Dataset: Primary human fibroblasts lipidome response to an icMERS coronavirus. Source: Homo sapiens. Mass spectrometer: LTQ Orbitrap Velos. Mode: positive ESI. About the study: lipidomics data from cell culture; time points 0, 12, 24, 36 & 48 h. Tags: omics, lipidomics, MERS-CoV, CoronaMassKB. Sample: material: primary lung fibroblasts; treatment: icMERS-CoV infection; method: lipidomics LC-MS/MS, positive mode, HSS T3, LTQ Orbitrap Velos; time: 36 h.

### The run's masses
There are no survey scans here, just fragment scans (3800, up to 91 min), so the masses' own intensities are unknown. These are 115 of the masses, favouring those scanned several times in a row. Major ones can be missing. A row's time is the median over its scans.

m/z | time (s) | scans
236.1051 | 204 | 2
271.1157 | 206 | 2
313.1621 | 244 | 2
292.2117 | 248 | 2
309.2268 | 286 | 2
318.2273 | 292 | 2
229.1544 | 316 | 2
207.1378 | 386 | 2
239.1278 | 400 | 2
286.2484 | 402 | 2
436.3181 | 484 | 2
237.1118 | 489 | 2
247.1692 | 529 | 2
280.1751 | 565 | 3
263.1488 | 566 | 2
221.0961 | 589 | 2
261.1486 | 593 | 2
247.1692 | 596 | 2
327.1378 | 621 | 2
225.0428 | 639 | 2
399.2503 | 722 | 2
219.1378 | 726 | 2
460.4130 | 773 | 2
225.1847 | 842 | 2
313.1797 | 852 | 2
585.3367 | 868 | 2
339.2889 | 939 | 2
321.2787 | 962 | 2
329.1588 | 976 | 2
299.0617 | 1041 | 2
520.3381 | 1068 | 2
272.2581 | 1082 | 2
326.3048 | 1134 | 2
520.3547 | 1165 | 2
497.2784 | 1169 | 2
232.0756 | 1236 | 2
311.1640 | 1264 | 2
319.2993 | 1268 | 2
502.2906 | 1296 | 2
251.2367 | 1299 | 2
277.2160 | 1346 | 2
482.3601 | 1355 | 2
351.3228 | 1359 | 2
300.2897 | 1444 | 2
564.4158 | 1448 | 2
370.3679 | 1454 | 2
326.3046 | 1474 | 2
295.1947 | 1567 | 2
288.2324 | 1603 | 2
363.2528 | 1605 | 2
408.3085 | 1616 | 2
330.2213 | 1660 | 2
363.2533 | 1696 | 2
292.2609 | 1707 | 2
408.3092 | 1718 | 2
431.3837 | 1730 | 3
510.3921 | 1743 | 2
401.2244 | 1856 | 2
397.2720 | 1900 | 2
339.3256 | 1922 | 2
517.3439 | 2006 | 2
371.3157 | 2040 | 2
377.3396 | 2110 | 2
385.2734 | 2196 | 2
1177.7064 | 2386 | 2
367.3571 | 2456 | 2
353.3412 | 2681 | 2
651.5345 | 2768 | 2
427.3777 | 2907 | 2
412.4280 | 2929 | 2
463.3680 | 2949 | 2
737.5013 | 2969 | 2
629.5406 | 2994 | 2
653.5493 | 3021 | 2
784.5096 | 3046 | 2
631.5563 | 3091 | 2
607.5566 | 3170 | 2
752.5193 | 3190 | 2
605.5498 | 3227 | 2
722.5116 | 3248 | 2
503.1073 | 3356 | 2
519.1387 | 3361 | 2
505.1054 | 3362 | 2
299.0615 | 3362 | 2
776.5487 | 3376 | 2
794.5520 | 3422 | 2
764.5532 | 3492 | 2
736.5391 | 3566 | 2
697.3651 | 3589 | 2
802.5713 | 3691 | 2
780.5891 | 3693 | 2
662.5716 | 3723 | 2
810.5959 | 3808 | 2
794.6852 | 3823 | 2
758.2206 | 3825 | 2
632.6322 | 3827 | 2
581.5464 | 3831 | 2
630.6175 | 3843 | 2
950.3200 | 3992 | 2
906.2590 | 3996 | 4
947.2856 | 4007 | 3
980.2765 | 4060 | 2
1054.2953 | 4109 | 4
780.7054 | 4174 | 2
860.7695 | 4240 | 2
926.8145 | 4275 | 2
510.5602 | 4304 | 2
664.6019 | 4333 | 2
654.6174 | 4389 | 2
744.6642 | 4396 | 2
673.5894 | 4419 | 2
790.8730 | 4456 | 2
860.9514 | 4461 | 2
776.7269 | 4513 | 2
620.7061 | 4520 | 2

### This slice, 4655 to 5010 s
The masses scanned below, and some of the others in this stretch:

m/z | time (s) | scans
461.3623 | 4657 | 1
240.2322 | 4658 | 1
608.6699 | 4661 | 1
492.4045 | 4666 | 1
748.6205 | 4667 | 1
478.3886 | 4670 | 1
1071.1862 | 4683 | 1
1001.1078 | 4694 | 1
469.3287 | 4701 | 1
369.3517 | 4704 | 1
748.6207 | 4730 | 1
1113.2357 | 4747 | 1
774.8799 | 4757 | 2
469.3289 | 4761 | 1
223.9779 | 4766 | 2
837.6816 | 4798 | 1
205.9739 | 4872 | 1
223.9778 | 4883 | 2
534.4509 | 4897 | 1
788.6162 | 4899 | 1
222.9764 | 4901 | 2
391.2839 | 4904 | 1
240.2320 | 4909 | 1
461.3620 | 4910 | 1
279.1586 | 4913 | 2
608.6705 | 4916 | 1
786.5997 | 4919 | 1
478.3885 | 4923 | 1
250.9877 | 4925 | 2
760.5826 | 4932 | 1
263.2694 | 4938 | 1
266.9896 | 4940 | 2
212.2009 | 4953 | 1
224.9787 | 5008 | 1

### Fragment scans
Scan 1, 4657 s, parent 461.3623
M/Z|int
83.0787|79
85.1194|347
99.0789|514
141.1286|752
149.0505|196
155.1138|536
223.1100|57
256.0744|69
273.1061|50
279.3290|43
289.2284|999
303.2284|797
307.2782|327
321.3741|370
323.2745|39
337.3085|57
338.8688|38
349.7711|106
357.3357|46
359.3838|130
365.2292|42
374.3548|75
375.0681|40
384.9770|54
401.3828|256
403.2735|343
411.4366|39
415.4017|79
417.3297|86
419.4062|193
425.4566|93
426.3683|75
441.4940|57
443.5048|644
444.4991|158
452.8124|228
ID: Tentative composition C29H49O4+. A better scan would help confirm this. Some main peaks are unassigned, so the spectrum may be mixed.

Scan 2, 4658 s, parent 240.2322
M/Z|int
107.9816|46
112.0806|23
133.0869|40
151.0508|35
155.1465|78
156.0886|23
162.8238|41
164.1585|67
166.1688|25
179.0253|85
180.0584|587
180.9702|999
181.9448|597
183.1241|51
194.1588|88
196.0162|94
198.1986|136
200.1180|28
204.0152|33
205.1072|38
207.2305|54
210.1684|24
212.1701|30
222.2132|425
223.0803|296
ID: Composition C15H30NO+; not identified further. A better scan would help confirm this. Some main peaks are unassigned, so the spectrum may be mixed.

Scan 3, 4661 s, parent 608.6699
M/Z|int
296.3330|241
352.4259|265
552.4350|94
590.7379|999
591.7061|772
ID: Tentative composition C41H86NO+. A better scan would help confirm this.

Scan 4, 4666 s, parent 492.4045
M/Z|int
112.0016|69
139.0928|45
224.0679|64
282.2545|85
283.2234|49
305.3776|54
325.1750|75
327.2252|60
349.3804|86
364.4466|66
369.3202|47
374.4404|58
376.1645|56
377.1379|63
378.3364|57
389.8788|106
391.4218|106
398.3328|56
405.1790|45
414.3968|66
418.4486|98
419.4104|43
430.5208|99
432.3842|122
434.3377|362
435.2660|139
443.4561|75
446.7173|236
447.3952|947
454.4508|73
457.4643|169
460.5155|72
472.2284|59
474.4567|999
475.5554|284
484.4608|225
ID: Tentative composition C30H54NO4+. A better scan would help confirm this. Some main peaks are unassigned, so the spectrum may be mixed.

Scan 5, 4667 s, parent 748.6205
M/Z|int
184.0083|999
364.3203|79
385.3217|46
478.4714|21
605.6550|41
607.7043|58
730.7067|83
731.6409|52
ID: Tentative composition C42H87NO7P+. A better scan would help confirm this.

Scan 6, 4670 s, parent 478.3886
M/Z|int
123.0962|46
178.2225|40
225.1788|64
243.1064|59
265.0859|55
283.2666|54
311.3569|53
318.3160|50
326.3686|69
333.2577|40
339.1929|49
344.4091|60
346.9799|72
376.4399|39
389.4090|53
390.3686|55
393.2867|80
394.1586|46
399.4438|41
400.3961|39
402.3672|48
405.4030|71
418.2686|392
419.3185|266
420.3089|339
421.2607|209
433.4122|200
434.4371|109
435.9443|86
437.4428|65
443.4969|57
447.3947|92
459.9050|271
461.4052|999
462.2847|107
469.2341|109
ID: Tentative composition C29H52NO4+. Some main peaks are unassigned, so the spectrum may be mixed.

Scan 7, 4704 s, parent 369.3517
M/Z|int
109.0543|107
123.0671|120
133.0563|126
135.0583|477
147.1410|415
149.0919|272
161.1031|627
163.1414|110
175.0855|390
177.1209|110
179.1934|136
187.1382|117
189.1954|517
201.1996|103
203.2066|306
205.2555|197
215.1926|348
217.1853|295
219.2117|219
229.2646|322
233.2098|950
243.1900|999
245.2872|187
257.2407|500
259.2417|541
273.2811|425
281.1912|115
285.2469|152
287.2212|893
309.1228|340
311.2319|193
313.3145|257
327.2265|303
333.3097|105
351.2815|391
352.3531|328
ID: Composition C27H45+; not identified further. A better scan would help confirm this. Some main peaks are unassigned, so the spectrum may be mixed.

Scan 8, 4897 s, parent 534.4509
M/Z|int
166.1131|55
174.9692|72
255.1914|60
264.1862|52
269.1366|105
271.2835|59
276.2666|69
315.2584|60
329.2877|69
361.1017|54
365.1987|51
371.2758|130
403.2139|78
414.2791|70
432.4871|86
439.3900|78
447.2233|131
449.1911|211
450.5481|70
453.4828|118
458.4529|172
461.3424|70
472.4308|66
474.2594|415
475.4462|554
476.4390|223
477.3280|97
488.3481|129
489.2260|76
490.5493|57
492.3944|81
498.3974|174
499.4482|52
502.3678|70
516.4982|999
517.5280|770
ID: Tentative composition C33H60NO4+. A better scan would help confirm this.

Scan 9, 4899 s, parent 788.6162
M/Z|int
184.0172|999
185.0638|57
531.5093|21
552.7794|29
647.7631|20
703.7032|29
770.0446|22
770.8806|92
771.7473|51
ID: Tentative composition C44H87NO8P+. A better scan would help confirm this.

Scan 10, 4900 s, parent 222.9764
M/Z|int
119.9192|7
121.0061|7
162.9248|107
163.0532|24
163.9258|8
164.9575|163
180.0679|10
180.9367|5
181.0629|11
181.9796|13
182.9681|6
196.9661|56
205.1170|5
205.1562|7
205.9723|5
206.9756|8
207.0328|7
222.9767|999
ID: Likely inorganic or metal-containing ion.

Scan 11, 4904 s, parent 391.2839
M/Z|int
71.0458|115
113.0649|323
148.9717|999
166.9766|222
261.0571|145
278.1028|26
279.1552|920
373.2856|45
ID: Tentative composition C24H39O4+. Some main peaks are unassigned, so the spectrum may be mixed.

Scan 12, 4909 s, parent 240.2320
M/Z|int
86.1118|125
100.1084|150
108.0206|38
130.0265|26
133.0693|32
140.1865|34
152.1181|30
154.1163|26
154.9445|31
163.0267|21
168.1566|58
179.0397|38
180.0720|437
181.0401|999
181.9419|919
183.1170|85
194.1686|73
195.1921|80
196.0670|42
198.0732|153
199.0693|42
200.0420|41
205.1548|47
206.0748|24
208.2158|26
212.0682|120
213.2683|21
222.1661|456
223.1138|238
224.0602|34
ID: Tentative composition C15H30NO+. Some main peaks are unassigned, so the spectrum may be mixed.

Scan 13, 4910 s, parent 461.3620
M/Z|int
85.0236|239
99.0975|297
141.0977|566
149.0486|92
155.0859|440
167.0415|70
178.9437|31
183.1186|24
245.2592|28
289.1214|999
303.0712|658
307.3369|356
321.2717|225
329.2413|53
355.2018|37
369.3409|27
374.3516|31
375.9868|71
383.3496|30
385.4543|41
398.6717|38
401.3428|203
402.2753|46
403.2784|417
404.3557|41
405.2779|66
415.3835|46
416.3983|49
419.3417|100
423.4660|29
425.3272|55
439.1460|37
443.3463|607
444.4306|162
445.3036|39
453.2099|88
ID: Tentative composition C29H49O4+. Some main peaks are unassigned, so the spectrum may be mixed.

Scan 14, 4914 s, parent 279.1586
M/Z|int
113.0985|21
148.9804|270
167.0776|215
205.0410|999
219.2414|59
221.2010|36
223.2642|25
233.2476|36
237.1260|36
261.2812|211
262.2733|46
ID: Composition C16H23O4+; not identified further. A better scan would help confirm this. Some main peaks are unassigned, so the spectrum may be mixed.

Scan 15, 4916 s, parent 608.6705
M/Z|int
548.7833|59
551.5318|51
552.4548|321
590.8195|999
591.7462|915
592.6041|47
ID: Likely inorganic or metal-containing ion.

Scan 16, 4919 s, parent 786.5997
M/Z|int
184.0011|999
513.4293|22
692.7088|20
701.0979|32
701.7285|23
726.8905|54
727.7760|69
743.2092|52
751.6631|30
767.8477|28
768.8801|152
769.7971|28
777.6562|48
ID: Tentative composition C44H85NO8P+.
Peaks:
m/z 184.0011 C3H7NO6P+

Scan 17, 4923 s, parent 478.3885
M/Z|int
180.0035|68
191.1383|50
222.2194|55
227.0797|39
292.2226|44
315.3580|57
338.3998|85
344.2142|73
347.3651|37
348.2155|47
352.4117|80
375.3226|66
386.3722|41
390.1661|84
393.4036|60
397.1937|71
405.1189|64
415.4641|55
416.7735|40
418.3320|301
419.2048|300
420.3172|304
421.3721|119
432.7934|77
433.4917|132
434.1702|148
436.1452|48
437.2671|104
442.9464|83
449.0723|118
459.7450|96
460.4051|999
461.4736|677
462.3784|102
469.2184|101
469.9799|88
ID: Tentative composition C29H52NO4+. Some main peaks are unassigned, so the spectrum may be mixed.

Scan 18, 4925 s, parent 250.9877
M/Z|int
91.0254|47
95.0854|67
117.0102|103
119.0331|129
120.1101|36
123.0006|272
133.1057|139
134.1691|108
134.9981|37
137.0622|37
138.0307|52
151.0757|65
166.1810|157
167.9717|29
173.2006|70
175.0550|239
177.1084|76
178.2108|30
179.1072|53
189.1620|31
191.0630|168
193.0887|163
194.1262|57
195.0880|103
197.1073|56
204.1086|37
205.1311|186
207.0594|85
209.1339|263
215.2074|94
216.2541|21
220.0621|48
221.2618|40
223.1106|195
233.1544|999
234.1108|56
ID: Likely inorganic or metal-containing ion. A better scan would help confirm this.

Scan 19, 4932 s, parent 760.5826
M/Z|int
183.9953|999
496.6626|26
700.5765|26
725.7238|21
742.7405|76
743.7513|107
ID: Ion C42H83NO8P+, likely [M+H]+ of C42H82NO8P; structure open. Likely class: Glycerophospholipids.

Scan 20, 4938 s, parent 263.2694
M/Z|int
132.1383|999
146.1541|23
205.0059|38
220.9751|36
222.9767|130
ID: Tentative composition C14H35N2O2+.
Peaks:
m/z 132.1383 C7H18NO+

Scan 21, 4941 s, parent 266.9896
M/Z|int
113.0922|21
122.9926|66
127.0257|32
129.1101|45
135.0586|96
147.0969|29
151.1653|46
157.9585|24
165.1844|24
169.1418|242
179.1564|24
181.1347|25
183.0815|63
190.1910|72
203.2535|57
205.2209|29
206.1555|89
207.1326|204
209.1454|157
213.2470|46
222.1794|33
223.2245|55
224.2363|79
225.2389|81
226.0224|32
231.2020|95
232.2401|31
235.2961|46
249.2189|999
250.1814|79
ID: Likely inorganic or metal-containing ion. A better scan would help confirm this.

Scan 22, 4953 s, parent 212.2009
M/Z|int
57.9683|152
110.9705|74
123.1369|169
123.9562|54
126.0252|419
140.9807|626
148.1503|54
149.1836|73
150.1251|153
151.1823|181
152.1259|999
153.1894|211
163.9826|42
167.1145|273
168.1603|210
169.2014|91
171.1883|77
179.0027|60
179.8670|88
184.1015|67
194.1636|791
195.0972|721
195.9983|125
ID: Composition C13H26NO+; not identified further. A better scan would help confirm this. Some main peaks are unassigned, so the spectrum may be mixed.

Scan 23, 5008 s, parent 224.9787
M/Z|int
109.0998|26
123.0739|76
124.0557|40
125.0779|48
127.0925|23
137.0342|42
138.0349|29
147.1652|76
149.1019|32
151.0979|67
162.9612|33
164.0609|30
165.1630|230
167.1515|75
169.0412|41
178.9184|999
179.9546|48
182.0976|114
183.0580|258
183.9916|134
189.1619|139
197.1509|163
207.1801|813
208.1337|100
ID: Unknown.

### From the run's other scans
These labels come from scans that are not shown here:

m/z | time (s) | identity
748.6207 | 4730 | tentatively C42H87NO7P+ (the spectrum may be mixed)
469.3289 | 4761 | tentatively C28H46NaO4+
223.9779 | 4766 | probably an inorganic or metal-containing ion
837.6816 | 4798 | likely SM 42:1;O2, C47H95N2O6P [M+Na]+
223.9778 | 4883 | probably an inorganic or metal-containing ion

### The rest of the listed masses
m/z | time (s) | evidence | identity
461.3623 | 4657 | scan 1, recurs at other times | tentatively C29H49O4+ (the spectrum may be mixed) (perhaps background, or a peak's tail)
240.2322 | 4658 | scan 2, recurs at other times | probably C15H30NO+ (the spectrum may be mixed) (perhaps background, or a peak's tail)
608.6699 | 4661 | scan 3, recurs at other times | tentatively C41H86NO+ (perhaps background, or a peak's tail)
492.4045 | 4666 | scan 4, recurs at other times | tentatively C30H54NO4+ (the spectrum may be mixed) (perhaps background, or a peak's tail)
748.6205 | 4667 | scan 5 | tentatively C42H87NO7P+
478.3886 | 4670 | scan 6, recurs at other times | tentatively C29H52NO4+ (the spectrum may be mixed) (perhaps background, or a peak's tail)
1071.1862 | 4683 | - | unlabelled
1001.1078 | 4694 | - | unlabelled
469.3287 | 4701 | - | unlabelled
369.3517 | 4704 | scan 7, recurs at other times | probably C27H45+ (the spectrum may be mixed) (perhaps background, or a peak's tail)
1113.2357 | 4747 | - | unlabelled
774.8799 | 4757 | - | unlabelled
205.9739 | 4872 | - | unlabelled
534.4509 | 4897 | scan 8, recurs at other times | tentatively C33H60NO4+ (perhaps background, or a peak's tail)
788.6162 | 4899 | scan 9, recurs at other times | tentatively C44H87NO8P+ (perhaps background, or a peak's tail)
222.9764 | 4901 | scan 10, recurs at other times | probably an inorganic or metal-containing ion (perhaps background, or a peak's tail)
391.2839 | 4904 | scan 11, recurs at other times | tentatively C24H39O4+ (the spectrum may be mixed) (perhaps background, or a peak's tail)
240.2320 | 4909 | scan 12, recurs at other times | tentatively C15H30NO+ (the spectrum may be mixed) (perhaps background, or a peak's tail)
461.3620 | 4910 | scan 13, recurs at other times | tentatively C29H49O4+ (the spectrum may be mixed) (perhaps background, or a peak's tail)
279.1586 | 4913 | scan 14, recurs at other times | probably C16H23O4+ (the spectrum may be mixed) (perhaps background, or a peak's tail)
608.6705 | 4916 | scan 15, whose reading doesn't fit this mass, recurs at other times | unlabelled (perhaps background, or a peak's tail)
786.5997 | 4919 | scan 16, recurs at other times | tentatively C44H85NO8P+ (perhaps background, or a peak's tail)
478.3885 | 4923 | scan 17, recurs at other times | tentatively C29H52NO4+ (the spectrum may be mixed) (perhaps background, or a peak's tail)
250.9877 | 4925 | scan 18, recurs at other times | probably an inorganic or metal-containing ion (perhaps background, or a peak's tail)
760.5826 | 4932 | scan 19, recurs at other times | probably C42H82NO8P [M+H]+ (perhaps background, or a peak's tail)
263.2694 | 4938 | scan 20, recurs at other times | tentatively C14H35N2O2+ (perhaps background, or a peak's tail)
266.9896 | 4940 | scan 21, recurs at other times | probably an inorganic or metal-containing ion (perhaps background, or a peak's tail)
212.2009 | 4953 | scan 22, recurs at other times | probably C13H26NO+ (the spectrum may be mixed) (perhaps background, or a peak's tail)
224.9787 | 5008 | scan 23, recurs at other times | unlabelled (perhaps background, or a peak's tail)